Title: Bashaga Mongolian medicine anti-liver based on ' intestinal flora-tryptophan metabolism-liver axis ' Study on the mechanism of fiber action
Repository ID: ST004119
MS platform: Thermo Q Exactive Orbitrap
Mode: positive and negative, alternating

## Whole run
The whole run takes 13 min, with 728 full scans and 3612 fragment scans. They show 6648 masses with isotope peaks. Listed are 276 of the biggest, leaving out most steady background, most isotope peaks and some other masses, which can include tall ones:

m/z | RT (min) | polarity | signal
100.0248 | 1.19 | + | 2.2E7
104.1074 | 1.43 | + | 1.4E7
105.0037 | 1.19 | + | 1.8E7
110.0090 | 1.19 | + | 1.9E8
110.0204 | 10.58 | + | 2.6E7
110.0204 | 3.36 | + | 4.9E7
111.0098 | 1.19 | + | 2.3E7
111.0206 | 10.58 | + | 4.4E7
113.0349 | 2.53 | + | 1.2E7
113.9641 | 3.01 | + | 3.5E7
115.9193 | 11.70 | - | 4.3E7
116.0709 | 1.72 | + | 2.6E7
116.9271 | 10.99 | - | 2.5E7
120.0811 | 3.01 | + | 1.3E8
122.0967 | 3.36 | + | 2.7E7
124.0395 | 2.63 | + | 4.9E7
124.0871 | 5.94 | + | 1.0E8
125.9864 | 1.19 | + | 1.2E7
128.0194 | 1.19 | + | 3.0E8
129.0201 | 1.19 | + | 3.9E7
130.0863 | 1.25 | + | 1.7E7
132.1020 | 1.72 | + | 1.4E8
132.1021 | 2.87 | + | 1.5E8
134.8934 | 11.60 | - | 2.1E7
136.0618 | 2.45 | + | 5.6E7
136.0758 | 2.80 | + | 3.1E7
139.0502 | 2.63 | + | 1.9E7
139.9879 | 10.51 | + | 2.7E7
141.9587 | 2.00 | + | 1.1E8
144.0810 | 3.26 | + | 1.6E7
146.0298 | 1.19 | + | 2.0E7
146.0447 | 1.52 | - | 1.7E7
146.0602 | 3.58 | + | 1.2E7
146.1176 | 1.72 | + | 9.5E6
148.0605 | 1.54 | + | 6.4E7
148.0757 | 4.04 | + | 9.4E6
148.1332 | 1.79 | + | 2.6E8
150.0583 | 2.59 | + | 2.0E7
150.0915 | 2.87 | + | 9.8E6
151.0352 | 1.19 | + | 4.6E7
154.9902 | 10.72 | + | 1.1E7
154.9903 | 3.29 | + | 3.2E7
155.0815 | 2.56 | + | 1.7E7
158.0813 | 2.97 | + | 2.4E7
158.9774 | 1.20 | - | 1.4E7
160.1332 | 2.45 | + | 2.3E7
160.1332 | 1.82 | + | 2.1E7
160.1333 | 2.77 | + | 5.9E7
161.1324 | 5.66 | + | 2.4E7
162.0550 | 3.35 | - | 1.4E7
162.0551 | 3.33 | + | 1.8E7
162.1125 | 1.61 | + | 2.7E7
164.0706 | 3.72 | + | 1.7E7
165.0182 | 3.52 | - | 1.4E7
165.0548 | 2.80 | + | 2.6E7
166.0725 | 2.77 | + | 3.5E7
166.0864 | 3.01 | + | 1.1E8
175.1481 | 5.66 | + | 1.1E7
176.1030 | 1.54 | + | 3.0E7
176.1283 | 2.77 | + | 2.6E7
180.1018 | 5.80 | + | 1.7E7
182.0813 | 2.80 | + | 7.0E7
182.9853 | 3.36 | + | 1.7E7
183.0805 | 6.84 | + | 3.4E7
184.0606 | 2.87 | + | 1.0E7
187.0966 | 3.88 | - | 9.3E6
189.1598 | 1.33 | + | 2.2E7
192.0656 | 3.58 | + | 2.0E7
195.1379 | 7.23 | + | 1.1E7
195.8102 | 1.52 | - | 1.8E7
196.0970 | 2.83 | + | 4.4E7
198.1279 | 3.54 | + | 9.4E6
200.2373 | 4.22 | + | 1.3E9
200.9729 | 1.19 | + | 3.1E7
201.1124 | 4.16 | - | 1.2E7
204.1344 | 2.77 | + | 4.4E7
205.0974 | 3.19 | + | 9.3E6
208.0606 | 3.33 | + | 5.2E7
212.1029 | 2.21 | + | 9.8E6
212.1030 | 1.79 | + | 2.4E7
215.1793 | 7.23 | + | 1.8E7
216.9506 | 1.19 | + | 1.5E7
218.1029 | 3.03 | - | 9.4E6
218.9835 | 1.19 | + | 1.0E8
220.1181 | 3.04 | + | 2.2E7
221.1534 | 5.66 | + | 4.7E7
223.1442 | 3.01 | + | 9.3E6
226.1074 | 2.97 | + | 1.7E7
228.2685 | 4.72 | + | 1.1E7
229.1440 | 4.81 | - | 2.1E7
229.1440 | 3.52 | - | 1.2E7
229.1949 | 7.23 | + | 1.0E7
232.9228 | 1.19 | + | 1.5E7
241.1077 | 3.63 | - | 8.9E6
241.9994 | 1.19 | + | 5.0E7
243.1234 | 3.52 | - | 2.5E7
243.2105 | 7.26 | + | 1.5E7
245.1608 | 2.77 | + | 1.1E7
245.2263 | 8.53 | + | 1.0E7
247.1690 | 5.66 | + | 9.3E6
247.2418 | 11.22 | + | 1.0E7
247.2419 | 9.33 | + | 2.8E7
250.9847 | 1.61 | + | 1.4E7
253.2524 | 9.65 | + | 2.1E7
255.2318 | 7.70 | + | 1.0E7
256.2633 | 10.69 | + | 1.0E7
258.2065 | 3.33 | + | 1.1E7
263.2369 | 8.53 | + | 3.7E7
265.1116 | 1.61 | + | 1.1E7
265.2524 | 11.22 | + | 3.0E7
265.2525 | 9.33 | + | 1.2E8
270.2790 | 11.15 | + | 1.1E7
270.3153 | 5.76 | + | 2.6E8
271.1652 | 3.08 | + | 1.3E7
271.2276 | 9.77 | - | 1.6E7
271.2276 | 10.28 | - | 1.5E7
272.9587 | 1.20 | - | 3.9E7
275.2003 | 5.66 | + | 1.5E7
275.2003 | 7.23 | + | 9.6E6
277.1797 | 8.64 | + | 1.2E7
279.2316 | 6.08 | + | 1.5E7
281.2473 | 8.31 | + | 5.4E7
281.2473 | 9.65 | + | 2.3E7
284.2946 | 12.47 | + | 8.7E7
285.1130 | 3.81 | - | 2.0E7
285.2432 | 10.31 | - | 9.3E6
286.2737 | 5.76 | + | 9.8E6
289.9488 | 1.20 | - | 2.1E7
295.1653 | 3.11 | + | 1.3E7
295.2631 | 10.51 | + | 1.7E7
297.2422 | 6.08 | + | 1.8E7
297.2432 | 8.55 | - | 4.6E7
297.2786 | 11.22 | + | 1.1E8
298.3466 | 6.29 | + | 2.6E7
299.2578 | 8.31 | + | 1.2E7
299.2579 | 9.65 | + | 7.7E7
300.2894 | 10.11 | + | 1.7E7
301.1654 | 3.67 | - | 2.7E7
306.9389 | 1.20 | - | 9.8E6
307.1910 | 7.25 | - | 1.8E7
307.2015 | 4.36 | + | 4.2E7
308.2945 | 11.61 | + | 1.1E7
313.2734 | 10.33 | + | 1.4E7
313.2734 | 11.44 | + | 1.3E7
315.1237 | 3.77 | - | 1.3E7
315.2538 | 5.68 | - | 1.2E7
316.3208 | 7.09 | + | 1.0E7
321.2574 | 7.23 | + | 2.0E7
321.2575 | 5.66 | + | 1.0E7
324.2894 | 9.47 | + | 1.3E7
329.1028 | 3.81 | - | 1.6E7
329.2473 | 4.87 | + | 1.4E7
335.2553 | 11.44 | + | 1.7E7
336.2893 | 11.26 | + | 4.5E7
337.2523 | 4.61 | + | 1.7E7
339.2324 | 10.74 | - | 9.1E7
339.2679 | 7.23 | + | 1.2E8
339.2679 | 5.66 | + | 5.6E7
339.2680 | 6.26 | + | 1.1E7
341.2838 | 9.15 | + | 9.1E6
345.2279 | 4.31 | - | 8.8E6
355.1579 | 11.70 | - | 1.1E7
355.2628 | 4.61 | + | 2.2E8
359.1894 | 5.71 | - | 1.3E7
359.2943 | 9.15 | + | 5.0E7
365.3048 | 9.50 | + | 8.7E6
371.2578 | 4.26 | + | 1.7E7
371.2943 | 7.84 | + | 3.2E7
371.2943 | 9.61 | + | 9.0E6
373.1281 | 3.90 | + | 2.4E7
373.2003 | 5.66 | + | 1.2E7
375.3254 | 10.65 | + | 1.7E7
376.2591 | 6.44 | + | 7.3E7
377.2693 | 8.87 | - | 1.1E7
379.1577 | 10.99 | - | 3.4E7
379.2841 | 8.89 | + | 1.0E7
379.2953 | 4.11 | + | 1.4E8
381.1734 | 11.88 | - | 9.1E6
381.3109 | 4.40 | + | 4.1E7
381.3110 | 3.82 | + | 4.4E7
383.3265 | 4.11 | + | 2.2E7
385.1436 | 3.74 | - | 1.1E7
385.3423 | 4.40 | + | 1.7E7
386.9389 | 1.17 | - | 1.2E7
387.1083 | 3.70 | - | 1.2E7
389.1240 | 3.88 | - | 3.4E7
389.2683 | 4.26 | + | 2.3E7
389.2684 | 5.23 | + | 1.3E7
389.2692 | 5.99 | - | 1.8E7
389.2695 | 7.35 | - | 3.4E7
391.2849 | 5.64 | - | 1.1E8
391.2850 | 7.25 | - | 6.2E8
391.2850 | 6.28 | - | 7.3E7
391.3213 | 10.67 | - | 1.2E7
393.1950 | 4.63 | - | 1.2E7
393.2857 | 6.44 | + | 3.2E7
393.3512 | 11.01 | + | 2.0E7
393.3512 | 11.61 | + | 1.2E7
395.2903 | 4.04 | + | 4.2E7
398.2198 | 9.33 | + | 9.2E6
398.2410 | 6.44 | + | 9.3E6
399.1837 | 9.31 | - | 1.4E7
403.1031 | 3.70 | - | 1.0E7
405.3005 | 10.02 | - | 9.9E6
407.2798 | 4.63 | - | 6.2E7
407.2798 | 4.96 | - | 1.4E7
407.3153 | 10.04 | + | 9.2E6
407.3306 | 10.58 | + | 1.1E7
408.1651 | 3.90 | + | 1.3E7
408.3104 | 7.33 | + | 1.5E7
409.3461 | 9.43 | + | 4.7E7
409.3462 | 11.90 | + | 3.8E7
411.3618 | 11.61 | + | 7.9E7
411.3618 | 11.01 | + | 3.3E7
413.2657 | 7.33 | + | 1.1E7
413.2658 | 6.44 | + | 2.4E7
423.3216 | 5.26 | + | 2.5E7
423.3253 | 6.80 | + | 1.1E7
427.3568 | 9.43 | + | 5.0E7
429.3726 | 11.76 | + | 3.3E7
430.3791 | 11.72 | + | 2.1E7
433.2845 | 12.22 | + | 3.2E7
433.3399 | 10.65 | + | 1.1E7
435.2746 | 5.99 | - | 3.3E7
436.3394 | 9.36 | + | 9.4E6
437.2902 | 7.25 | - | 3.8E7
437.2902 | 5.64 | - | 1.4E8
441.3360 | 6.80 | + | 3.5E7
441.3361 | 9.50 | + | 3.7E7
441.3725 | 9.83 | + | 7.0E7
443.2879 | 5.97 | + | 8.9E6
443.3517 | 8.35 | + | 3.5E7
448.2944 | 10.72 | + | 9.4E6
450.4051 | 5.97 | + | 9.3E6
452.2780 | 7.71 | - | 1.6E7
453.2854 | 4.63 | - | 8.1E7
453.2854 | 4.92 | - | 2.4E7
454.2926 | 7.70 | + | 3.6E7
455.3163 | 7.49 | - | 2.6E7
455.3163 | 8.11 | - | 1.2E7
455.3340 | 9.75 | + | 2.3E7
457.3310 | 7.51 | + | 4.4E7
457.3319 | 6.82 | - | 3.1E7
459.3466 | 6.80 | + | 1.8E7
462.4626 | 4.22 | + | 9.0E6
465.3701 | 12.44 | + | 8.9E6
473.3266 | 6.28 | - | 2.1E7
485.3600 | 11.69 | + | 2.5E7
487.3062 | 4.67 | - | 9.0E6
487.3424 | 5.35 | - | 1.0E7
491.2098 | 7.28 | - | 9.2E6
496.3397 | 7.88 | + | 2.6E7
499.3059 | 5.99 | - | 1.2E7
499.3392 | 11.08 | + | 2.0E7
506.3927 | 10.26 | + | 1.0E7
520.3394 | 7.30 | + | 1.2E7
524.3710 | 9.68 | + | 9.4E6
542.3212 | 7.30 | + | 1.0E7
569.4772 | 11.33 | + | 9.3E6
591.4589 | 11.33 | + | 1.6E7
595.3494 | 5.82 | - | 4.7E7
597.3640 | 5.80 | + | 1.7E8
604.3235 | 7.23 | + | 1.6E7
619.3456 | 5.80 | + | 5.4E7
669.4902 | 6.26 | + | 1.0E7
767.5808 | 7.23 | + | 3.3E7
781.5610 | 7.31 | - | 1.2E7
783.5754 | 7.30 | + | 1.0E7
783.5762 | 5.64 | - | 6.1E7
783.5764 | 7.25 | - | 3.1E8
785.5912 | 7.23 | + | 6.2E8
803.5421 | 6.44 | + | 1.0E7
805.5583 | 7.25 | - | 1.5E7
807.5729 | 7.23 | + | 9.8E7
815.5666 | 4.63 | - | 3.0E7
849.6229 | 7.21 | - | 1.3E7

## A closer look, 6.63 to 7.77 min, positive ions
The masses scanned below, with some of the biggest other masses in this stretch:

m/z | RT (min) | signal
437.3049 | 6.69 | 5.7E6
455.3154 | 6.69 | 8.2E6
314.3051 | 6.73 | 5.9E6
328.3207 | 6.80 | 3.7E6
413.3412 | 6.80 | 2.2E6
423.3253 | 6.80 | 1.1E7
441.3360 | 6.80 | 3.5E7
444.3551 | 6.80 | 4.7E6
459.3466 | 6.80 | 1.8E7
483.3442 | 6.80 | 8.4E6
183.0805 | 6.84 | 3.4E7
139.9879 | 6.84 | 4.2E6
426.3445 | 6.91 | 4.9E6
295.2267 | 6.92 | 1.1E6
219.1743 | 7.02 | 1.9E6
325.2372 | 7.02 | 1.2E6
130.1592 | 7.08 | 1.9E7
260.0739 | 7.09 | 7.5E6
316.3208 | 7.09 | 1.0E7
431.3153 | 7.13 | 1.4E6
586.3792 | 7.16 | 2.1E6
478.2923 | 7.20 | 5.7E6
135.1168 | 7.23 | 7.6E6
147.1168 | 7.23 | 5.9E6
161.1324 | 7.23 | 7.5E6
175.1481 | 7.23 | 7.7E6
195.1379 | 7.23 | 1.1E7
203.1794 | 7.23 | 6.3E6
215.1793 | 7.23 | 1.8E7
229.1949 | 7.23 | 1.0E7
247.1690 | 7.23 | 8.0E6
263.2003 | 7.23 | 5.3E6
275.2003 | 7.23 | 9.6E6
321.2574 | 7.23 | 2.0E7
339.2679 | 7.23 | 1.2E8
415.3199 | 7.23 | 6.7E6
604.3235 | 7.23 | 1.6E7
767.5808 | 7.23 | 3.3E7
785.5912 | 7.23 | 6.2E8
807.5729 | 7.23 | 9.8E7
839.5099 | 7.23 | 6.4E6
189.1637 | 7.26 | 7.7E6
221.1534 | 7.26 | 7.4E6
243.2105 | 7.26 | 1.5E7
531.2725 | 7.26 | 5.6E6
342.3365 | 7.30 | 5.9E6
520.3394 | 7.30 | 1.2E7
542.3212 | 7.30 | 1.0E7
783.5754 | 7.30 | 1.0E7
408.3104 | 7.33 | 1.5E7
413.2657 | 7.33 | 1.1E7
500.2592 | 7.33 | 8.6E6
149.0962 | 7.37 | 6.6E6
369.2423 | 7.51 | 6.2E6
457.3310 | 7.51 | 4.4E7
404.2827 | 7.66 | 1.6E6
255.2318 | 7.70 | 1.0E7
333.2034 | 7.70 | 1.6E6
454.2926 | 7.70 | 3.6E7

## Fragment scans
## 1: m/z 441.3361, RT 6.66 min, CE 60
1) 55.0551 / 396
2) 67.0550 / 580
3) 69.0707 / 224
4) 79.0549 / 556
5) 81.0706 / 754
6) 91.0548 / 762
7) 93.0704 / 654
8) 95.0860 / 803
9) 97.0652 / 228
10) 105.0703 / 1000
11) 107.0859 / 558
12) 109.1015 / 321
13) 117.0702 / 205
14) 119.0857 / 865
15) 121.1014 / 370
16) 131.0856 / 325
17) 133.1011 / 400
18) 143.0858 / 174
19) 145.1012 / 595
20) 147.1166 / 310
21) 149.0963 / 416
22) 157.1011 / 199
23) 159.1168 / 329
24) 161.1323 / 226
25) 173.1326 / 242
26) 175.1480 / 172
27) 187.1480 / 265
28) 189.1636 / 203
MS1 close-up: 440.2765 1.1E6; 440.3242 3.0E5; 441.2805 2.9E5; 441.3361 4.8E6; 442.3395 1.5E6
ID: Ion formula C29H45O3+; adduct and structure open.
Assigned peaks: 187.1480 C14H19+; 175.1480 C13H19+; 173.1326 C13H17+; 161.1323 C12H17+; 159.1168 C12H15+; 157.1011 C12H13+; 149.0963 C10H13O+; 147.1166 C11H15+; 145.1012 C11H13+; 143.0858 C11H11+; 133.1011 C10H13+; 131.0856 C10H11+; 121.1014 C9H13+; 119.0857 C9H11+; 117.0702 C9H9+; 109.1015 C8H13+; 107.0859 C8H11+; 105.0703 C8H9+; 97.0652 C6H9O+; 95.0860 C7H11+; 93.0704 C7H9+; 91.0548 C7H7+; 81.0706 C6H9+; 79.0549 C6H7+; 69.0707 C5H9+; 67.0550 C5H7+; 55.0551 C4H7+

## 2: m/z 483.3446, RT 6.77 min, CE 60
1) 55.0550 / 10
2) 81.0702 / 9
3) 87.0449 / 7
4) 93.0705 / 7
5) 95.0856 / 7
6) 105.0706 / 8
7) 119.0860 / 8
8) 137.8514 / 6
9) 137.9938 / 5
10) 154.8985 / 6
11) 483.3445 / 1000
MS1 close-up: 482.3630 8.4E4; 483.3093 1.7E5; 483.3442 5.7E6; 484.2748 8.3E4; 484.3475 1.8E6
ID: Ion C29H48NaO4+, likely [M+Na]+ of C29H48O4; structure open. This scan alone may not settle the call.
Assigned peaks: 483.3445 C29H48NaO4+ (precursor); 119.0860 C9H11+; 105.0706 C8H9+; 95.0856 C7H11+; 93.0705 C7H9+; 87.0449 C4H7O2+; 81.0702 C6H9+; 55.0550 C4H7+
Structure candidates for C29H48O4 [M+Na]+, most likely first: Lexacalcitol, C=C1C(=CC=C2CCCC3(C)C2CCC3C(C)OCCCC(O)(CC)CC)CC(O)CC1O 0.32; C=C1C(=CC=C2CCCC3(C)C2CCC3C(C)COCCC(O)(CC)CC)CC(O)CC1O 0.04; C=C(COCC(O)(CCC)CCC)C1CCC2C(=CC=C3CC(O)CC(O)C3)CCCC12C 0.03; C=C(COCCCC(O)(CC)CC)C1CCC2C(=CC=C3CC(O)CC(O)C3)CCCC12C 0.03; none of these 0.58

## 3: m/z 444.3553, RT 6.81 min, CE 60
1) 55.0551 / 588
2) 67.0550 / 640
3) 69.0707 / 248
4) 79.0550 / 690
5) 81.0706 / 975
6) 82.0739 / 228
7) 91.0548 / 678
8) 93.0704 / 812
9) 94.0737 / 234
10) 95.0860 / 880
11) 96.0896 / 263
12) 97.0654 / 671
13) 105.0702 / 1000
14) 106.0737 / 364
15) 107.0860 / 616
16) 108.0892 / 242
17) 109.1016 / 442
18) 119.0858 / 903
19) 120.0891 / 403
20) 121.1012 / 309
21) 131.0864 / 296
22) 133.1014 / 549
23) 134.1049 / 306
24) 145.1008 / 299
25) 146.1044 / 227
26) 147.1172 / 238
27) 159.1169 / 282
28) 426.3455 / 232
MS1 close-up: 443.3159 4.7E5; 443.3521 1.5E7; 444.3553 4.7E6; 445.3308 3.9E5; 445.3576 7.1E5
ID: Ion formula C29H47O3+; adduct and structure open. What was isolated is the M+1 isotope of that ion.

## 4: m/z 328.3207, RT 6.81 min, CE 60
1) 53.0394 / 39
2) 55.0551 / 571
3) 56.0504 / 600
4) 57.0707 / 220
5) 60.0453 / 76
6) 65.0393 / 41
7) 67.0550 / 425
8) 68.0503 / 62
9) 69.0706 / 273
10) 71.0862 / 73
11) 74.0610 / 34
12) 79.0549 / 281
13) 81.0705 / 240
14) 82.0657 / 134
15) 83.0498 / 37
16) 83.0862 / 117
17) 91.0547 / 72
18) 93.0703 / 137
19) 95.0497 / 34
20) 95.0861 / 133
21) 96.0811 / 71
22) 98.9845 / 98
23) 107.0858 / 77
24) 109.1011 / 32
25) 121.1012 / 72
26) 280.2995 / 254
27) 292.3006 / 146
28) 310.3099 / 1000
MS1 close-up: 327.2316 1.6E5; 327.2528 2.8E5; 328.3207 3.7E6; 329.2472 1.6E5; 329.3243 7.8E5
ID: Ion C20H42NO2+, likely [M+H]+ of C20H41NO2; structure open. Likely class: Organooxygen compounds.
Assigned peaks: 292.3006 C20H38N+; 121.1012 C9H13+; 107.0858 C8H11+; 96.0811 C6H10N+; 95.0861 C7H11+; 93.0703 C7H9+; 91.0547 C7H7+; 83.0862 C6H11+; 82.0657 C5H8N+; 81.0705 C6H9+; 79.0549 C6H7+; 71.0862 C5H11+; 69.0706 C5H9+; 68.0503 C4H6N+; 67.0550 C5H7+; 65.0393 C5H5+; 60.0453 C2H6NO+; 57.0707 C4H9+; 56.0504 C3H6N+; 55.0551 C4H7+

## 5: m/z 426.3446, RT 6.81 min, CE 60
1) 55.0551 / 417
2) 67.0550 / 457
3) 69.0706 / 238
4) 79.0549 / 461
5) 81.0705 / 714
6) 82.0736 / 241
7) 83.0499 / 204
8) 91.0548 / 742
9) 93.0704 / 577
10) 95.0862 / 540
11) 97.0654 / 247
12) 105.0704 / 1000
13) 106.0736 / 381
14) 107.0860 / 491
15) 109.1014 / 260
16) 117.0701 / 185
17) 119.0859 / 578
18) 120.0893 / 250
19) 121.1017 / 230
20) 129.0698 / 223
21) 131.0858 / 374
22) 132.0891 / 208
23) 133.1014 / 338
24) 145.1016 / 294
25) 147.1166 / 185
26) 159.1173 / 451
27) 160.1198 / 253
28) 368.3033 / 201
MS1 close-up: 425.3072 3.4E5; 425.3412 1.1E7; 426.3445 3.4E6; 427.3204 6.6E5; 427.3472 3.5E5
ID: Ion formula C29H45O2+; adduct and structure open. What was isolated is the M+1 isotope of that ion.

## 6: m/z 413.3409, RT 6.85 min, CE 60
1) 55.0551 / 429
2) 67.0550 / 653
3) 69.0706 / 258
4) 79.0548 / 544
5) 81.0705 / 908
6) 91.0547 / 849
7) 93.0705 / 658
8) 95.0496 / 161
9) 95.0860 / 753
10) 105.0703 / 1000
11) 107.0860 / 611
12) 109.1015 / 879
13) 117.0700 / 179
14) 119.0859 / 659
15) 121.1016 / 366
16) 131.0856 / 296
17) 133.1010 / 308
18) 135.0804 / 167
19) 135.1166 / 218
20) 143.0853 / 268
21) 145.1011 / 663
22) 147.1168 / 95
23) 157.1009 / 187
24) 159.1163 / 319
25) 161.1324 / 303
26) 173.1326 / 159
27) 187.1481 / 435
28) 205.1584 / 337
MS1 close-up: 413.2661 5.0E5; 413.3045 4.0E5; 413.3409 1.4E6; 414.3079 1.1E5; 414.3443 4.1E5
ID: Ion formula C28H45O2+; adduct and structure open. This scan alone may not settle the call.
Assigned peaks: 187.1481 C14H19+; 173.1326 C13H17+; 161.1324 C12H17+; 157.1009 C12H13+; 147.1168 C11H15+; 145.1011 C11H13+; 143.0853 C11H11+; 135.1166 C10H15+; 135.0804 C9H11O+; 133.1010 C10H13+; 131.0856 C10H11+; 121.1016 C9H13+; 119.0859 C9H11+; 117.0700 C9H9+; 109.1015 C8H13+; 107.0860 C8H11+; 105.0703 C8H9+; 95.0860 C7H11+; 95.0496 C6H7O+; 93.0705 C7H9+; 91.0547 C7H7+; 81.0705 C6H9+; 79.0548 C6H7+; 69.0706 C5H9+; 67.0550 C5H7+; 55.0551 C4H7+

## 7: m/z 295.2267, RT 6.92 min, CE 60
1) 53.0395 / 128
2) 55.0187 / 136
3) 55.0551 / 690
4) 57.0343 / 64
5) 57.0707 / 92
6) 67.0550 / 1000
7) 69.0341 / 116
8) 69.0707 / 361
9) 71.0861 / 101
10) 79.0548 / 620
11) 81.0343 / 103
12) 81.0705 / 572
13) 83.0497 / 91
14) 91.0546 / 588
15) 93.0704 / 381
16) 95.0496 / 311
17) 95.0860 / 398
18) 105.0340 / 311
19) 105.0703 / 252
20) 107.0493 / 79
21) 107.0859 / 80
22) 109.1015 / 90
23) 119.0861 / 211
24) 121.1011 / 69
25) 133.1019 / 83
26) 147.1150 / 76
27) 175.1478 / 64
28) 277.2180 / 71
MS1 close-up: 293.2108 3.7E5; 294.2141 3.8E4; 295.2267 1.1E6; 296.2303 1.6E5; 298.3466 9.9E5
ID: Ion C18H31O3+, likely [M+H]+ of C18H30O3; structure open.
Assigned peaks: 277.2180 C18H29O2+; 133.1019 C10H13+; 121.1011 C9H13+; 119.0861 C9H11+; 109.1015 C8H13+; 107.0859 C8H11+; 107.0493 C7H7O+; 105.0703 C8H9+; 105.0340 C7H5O+; 95.0860 C7H11+; 95.0496 C6H7O+; 93.0704 C7H9+; 91.0546 C7H7+; 83.0497 C5H7O+; 81.0705 C6H9+; 81.0343 C5H5O+; 79.0548 C6H7+; 71.0861 C5H11+; 69.0707 C5H9+; 69.0341 C4H5O+; 67.0550 C5H7+; 57.0707 C4H9+; 57.0343 C3H5O+; 55.0551 C4H7+; 55.0187 C3H3O+; 53.0395 C4H5+

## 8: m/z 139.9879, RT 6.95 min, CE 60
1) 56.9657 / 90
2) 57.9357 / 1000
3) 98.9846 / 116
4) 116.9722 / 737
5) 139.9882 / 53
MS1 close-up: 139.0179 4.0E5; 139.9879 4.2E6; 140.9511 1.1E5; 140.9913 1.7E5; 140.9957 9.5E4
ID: Likely inorganic or metal-containing ion.

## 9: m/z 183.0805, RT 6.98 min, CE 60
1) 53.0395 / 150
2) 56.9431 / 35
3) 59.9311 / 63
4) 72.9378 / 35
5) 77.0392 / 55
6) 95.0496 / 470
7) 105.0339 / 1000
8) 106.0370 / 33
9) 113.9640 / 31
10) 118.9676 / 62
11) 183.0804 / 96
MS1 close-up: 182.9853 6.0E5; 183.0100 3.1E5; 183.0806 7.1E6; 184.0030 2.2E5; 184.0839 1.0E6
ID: [M+H]+ of C13H10O, probably Benzophenone, O=C(c1ccccc1)c1ccccc1. Likely class: Benzene and substituted derivatives.
Assigned peaks: 183.0804 C13H11O+ (precursor); 105.0339 C7H5O+ benzoyl; 95.0496 C6H7O+; 77.0392 C6H5+ phenyl; 53.0395 C4H5+
Structure candidates for C13H10O [M+H]+, most likely first: Benzophenone, O=C(c1ccccc1)c1ccccc1 0.89; none of these 0.11

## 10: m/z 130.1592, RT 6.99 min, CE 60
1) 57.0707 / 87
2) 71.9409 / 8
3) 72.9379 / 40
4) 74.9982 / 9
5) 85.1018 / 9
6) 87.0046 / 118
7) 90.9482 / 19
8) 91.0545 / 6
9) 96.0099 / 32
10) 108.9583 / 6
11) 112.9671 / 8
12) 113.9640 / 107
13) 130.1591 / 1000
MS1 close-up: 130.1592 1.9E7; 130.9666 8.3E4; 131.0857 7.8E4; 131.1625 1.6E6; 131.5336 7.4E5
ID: Tentative composition C8H20N+.

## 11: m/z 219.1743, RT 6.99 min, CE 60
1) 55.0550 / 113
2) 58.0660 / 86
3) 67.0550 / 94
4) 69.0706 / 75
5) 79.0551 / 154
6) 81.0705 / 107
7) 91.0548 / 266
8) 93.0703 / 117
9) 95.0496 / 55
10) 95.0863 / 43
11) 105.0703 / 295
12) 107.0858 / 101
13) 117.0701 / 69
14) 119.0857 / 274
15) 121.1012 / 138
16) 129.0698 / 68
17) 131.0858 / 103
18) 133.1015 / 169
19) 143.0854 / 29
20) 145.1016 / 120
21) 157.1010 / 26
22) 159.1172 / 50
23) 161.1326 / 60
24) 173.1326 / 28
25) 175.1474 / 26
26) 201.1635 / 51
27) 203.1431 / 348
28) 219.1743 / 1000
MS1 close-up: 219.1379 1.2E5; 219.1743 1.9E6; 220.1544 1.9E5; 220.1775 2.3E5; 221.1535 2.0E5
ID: Ion formula C15H23O+; adduct and structure open.
Assigned peaks: 219.1743 C15H23O+ (precursor); 203.1431 C14H19O+; 173.1326 C13H17+; 161.1326 C12H17+; 159.1172 C12H15+; 157.1010 C12H13+; 145.1016 C11H13+; 133.1015 C10H13+; 131.0858 C10H11+; 121.1012 C9H13+; 119.0857 C9H11+; 117.0701 C9H9+; 107.0858 C8H11+; 105.0703 C8H9+; 95.0863 C7H11+; 95.0496 C6H7O+; 93.0703 C7H9+; 91.0548 C7H7+; 81.0705 C6H9+; 79.0551 C6H7+; 69.0706 C5H9+; 67.0550 C5H7+; 55.0550 C4H7+

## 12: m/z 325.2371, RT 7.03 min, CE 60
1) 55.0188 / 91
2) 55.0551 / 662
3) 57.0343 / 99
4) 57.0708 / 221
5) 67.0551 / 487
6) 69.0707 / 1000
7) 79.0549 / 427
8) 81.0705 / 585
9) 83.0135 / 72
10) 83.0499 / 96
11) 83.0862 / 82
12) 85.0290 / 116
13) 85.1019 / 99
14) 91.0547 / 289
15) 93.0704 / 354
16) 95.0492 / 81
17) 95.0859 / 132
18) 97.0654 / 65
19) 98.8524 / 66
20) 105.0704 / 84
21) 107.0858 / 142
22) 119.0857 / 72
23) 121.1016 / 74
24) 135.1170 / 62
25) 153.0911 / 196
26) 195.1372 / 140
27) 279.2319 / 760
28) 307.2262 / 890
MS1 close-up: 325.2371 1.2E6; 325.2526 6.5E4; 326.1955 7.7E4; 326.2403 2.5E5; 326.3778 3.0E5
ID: Ion C19H33O4+, likely [M+H]+ of C19H32O4; structure open.
Assigned peaks: 153.0911 C9H13O2+; 135.1170 C10H15+; 121.1016 C9H13+; 119.0857 C9H11+; 107.0858 C8H11+; 105.0704 C8H9+; 97.0654 C6H9O+; 95.0859 C7H11+; 95.0492 C6H7O+; 93.0704 C7H9+; 91.0547 C7H7+; 85.1019 C6H13+; 85.0290 C4H5O2+; 83.0862 C6H11+; 83.0499 C5H7O+; 83.0135 C4H3O2+; 81.0705 C6H9+; 79.0549 C6H7+; 69.0707 C5H9+; 67.0551 C5H7+; 57.0708 C4H9+; 57.0343 C3H5O+; 55.0551 C4H7+; 55.0188 C3H3O+

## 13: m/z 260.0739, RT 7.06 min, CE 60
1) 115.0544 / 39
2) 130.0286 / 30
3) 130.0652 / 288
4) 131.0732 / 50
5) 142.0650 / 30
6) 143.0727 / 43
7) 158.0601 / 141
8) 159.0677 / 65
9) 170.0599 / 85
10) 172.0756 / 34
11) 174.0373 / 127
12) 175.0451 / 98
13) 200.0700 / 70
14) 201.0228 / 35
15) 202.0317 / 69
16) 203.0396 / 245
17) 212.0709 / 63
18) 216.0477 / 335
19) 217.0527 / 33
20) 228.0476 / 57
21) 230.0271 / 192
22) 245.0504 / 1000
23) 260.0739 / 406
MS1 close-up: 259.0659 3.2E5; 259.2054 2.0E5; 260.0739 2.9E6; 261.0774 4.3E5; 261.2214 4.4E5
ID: Ion C14H14NO2S+, likely [M+H]+ of C14H13NO2S; structure open.

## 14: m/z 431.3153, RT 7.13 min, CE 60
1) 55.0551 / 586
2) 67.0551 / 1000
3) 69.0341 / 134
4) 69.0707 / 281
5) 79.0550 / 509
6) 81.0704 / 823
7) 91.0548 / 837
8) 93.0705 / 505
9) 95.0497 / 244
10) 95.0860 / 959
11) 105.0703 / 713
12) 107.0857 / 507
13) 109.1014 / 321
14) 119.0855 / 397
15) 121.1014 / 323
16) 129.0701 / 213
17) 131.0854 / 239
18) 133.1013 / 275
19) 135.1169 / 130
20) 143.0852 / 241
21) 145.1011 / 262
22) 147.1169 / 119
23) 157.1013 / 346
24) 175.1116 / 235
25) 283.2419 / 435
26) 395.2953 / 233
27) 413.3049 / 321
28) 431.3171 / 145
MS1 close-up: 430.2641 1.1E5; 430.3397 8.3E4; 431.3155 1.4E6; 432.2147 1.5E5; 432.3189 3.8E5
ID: Ion C27H43O4+, likely [M+H]+ of C27H42O4; structure open. Likely class: Steroids and steroid derivatives.
Assigned peaks: 431.3171 C27H43O4+ (precursor); 395.2953 C27H39O2+; 175.1116 C12H15O+; 157.1013 C12H13+; 147.1169 C11H15+; 145.1011 C11H13+; 143.0852 C11H11+; 135.1169 C10H15+; 133.1013 C10H13+; 131.0854 C10H11+; 129.0701 C10H9+; 121.1014 C9H13+; 119.0855 C9H11+; 109.1014 C8H13+; 107.0857 C8H11+; 105.0703 C8H9+; 95.0860 C7H11+; 95.0497 C6H7O+; 93.0705 C7H9+; 91.0548 C7H7+; 81.0704 C6H9+; 79.0550 C6H7+; 69.0707 C5H9+; 69.0341 C4H5O+; 67.0551 C5H7+; 55.0551 C4H7+

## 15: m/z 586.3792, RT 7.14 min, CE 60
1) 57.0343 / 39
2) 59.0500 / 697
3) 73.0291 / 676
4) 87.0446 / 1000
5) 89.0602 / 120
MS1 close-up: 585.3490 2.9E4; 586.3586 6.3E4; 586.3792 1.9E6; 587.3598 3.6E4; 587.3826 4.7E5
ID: Tentative composition C27H56NO12+. The call may need more than this one scan.
Assigned peaks: 89.0602 C4H9O2+; 87.0446 C4H7O2+; 73.0291 C3H5O2+; 59.0500 C3H7O+

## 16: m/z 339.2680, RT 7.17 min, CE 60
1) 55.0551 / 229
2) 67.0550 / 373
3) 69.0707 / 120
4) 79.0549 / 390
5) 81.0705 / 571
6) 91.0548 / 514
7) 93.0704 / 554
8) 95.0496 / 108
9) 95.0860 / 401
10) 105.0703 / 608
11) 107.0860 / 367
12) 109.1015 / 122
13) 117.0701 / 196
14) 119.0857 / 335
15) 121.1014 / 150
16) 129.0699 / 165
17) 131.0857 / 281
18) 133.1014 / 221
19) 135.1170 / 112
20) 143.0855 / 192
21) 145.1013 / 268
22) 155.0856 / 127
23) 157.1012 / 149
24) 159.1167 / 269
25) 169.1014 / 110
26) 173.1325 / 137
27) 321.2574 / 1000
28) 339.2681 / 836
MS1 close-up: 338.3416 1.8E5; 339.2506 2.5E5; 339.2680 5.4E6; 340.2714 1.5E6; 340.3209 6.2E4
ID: Ion formula C24H35O+; adduct and structure open.
Assigned peaks: 339.2681 C24H35O+ (precursor); 173.1325 C13H17+; 169.1014 C13H13+; 159.1167 C12H15+; 157.1012 C12H13+; 155.0856 C12H11+; 145.1013 C11H13+; 143.0855 C11H11+; 135.1170 C10H15+; 133.1014 C10H13+; 131.0857 C10H11+; 129.0699 C10H9+; 121.1014 C9H13+; 119.0857 C9H11+; 117.0701 C9H9+; 109.1015 C8H13+; 107.0860 C8H11+; 105.0703 C8H9+; 95.0860 C7H11+; 95.0496 C6H7O+; 93.0704 C7H9+; 91.0548 C7H7+; 81.0705 C6H9+; 79.0549 C6H7+; 69.0707 C5H9+; 67.0550 C5H7+; 55.0551 C4H7+

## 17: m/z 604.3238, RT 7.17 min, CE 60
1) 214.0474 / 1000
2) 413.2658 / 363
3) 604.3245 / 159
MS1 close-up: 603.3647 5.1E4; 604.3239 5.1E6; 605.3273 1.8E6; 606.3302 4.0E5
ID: Ion C34H47NNaO7+, likely [M+Na]+ of C34H47NO7; structure open.
Assigned peaks: 604.3245 C34H47NNaO7+ (precursor); 214.0474 C9H10O6+•
Structure candidates for C34H47NO7 [M+Na]+, most likely first: CC(CCC(=O)O)C1CCC2C3C(O)CC4CC(OC(=O)CC5C(=O)Nc6ccccc65)CCC4(C)C3CC(O)C12C (in silico) 0.20; none of these 0.80

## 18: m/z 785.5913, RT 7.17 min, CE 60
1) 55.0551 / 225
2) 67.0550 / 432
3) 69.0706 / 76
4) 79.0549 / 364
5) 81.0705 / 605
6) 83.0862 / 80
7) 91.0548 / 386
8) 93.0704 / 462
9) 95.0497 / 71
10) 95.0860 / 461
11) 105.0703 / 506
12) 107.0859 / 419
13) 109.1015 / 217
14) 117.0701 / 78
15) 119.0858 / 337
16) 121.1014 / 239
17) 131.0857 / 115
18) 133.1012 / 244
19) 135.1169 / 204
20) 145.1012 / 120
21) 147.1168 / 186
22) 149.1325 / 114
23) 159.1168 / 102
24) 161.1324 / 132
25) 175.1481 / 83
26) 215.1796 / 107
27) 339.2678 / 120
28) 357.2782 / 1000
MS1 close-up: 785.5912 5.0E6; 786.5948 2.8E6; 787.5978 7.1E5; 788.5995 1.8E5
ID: Ion formula C48H81O8+; adduct and structure open. Likely class: Steroids and steroid derivatives.
Assigned peaks: 215.1796 C16H23+; 175.1481 C13H19+; 161.1324 C12H17+; 159.1168 C12H15+; 149.1325 C11H17+; 147.1168 C11H15+; 145.1012 C11H13+; 135.1169 C10H15+; 133.1012 C10H13+; 131.0857 C10H11+; 121.1014 C9H13+; 119.0858 C9H11+; 117.0701 C9H9+; 109.1015 C8H13+; 107.0859 C8H11+; 105.0703 C8H9+; 95.0860 C7H11+; 95.0497 C6H7O+; 93.0704 C7H9+; 91.0548 C7H7+; 83.0862 C6H11+; 81.0705 C6H9+; 79.0549 C6H7+; 69.0706 C5H9+; 67.0550 C5H7+; 55.0551 C4H7+

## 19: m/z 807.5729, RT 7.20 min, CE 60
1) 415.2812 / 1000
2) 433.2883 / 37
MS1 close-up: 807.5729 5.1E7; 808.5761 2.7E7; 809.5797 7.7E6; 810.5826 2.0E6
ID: Appears at about the same time as scan 18, and together they fit one molecule, C48H80O8, as [M+H]+ there and [M+Na]+ here. The ion is then C48H80NaO8+.

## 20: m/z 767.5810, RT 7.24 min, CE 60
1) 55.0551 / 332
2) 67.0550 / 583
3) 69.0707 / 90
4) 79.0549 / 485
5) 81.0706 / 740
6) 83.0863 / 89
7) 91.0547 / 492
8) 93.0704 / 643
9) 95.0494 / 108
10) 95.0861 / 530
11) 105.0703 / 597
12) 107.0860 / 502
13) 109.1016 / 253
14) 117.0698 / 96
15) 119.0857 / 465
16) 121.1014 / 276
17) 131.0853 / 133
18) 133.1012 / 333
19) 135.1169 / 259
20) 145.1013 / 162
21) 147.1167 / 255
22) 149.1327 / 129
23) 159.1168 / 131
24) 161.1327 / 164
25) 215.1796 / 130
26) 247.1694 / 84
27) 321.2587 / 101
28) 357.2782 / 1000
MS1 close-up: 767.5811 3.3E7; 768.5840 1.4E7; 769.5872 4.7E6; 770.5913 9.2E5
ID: Appears at about the same time as scan 18, and together they fit one molecule, C48H80O8, as [M+H]+ there and [M+H-H2O]+ here. That would make the ion C48H79O7+.
Assigned peaks: 321.2587 C24H33+; 247.1694 C16H23O2+; 215.1796 C16H23+; 161.1327 C12H17+; 159.1168 C12H15+; 149.1327 C11H17+; 147.1167 C11H15+; 145.1013 C11H13+; 135.1169 C10H15+; 133.1012 C10H13+; 131.0853 C10H11+; 121.1014 C9H13+; 119.0857 C9H11+; 117.0698 C9H9+; 109.1016 C8H13+; 107.0860 C8H11+; 105.0703 C8H9+; 95.0861 C7H11+; 95.0494 C6H7O+; 93.0704 C7H9+; 91.0547 C7H7+; 83.0863 C6H11+; 81.0706 C6H9+; 79.0549 C6H7+; 69.0707 C5H9+; 67.0550 C5H7+; 55.0551 C4H7+

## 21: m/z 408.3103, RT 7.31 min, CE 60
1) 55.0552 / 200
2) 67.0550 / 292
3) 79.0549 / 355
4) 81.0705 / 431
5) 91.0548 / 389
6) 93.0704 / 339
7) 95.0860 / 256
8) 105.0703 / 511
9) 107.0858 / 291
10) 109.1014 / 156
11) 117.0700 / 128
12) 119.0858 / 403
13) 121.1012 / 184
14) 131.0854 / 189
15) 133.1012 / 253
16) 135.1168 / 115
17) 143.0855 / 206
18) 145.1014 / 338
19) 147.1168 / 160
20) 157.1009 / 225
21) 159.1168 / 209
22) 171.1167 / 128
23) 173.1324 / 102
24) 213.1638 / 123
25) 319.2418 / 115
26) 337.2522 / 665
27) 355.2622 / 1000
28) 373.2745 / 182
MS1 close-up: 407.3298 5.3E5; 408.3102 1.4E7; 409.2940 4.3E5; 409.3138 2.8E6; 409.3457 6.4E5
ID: Ion C24H42NO4+, likely [M+NH4]+ of C24H38O4; structure open. Likely class: Steroids and steroid derivatives.
Assigned peaks: 373.2745 C24H37O3+; 213.1638 C16H21+; 173.1324 C13H17+; 171.1167 C13H15+; 159.1168 C12H15+; 157.1009 C12H13+; 147.1168 C11H15+; 145.1014 C11H13+; 143.0855 C11H11+; 135.1168 C10H15+; 133.1012 C10H13+; 131.0854 C10H11+; 121.1012 C9H13+; 119.0858 C9H11+; 117.0700 C9H9+; 109.1014 C8H13+; 107.0858 C8H11+; 105.0703 C8H9+; 95.0860 C7H11+; 93.0704 C7H9+; 91.0548 C7H7+; 81.0705 C6H9+; 79.0549 C6H7+; 67.0550 C5H7+; 55.0552 C4H7+

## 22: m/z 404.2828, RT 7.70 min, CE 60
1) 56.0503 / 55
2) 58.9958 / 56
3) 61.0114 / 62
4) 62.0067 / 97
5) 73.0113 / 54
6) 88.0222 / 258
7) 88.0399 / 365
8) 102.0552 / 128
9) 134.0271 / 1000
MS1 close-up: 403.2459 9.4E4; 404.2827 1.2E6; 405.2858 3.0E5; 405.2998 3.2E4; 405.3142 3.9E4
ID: Low-mass fragments fit 102.0552 C4H8NO2+, 88.0399 C3H6NO2+.

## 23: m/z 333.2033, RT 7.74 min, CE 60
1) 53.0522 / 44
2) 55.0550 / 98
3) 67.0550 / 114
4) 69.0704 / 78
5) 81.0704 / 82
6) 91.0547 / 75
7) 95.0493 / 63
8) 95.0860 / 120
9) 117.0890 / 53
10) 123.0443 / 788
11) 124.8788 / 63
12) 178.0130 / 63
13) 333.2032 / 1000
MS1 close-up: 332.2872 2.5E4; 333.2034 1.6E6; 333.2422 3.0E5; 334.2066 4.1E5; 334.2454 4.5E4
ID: Tentative composition C18H30NaO4+. The call may need more than this one scan.
Assigned peaks: 333.2032 C18H30NaO4+ (precursor); 123.0443 C7H7O2+; 95.0860 C7H11+; 95.0493 C6H7O+; 91.0547 C7H7+; 81.0704 C6H9+; 69.0704 C5H9+; 67.0550 C5H7+; 55.0550 C4H7+

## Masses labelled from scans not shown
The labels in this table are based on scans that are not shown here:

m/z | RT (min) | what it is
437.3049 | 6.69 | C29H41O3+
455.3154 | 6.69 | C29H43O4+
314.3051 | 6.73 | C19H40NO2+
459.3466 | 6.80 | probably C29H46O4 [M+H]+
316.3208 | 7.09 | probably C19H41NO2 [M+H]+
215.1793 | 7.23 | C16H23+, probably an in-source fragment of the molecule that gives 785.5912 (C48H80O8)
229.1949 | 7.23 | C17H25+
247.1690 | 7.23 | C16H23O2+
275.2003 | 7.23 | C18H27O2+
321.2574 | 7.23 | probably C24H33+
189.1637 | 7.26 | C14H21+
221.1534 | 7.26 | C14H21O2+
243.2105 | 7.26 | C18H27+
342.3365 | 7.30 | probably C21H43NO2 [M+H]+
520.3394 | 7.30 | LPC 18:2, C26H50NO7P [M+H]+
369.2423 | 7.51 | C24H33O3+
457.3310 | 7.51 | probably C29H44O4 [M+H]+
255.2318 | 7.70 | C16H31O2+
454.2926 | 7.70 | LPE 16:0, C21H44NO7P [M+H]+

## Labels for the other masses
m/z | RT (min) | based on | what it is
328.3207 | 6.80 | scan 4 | probably C20H41NO2 [M+H]+
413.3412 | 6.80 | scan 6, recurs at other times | probably C28H45O2+ (perhaps background, or a peak's tail)
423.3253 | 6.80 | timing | probably [M+H-2H2O]+ of the molecule that gives 459.3466 (C29H46O4)
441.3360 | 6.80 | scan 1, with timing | probably [M+H-H2O]+ of the molecule that gives 459.3466 (C29H46O4)
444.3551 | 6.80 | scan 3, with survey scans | probably an isotope peak of 443.3519
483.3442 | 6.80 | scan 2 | probably C29H48O4 [M+Na]+
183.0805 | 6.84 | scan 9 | likely Benzophenone, C13H10O [M+H]+, usually a lab contaminant
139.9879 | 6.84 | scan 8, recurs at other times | probably an inorganic or metal-containing ion (perhaps background, or a peak's tail)
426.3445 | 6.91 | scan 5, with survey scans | probably an isotope peak of 425.3412
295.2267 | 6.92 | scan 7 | probably C18H30O3 [M+H]+
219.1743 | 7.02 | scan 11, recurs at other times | C15H23O+ (perhaps background, or a peak's tail)
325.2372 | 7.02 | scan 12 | probably C19H32O4 [M+H]+
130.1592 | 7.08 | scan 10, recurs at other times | tentatively C8H20N+ (perhaps background, or a peak's tail)
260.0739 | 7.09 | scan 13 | probably C14H13NO2S [M+H]+
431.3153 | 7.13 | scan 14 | probably C27H42O4 [M+H]+
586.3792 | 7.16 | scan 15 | tentatively C27H56NO12+
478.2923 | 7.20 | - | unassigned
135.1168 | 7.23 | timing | probably an in-source fragment of the molecule that gives 785.5912 (C48H80O8)
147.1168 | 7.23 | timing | probably an in-source fragment of the molecule that gives 785.5912 (C48H80O8)
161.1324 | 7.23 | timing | probably an in-source fragment of the molecule that gives 785.5912 (C48H80O8)
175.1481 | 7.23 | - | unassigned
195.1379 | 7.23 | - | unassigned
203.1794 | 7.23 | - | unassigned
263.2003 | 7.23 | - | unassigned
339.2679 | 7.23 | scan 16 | C24H35O+
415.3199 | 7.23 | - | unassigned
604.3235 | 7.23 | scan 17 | probably C34H47NO7 [M+Na]+
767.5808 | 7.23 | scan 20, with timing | probably [M+H-H2O]+ of the molecule that gives 785.5912 (C48H80O8)
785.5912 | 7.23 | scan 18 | C48H81O8+, which with 807.5729, 767.5808, 135.1168, 147.1168, 161.1324 and 215.1793 fits [M+H]+ of C48H80O8
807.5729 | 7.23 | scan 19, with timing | probably [M+Na]+ of the molecule that gives 785.5912 (C48H80O8)
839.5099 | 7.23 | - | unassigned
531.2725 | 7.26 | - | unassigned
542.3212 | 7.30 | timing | probably [M+Na]+ of the molecule that gives 520.3394 (LPC 18:2)
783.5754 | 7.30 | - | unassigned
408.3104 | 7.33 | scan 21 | probably C24H38O4 [M+NH4]+
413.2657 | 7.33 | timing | probably [M+Na]+ of the molecule that gives 408.3104 (C24H38O4)
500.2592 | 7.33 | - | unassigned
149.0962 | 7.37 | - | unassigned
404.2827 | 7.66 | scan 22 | unassigned
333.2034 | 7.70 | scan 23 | tentatively C18H30NaO4+

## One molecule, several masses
- At 6.80 min, 3 masses probably come from one molecule, C29H46O4: 459.3466 [M+H]+, 441.3360 [M+H-H2O]+ and 423.3253 [M+H-2H2O]+.
- At 7.23 min, 7 masses probably come from one molecule, C48H80O8: 785.5912 [M+H]+, 807.5729 [M+Na]+, 767.5808 [M+H-H2O]+, 135.1168 fragment, 147.1168 fragment, 161.1324 fragment and 215.1793 fragment.
- At 7.30 min, 2 masses probably come from one molecule, LPC 18:2 (C26H50NO7P): 520.3394 [M+H]+ and 542.3212 [M+Na]+.
- At 7.33 min, 2 masses probably come from one molecule, C24H38O4: 408.3104 [M+NH4]+ and 413.2657 [M+Na]+.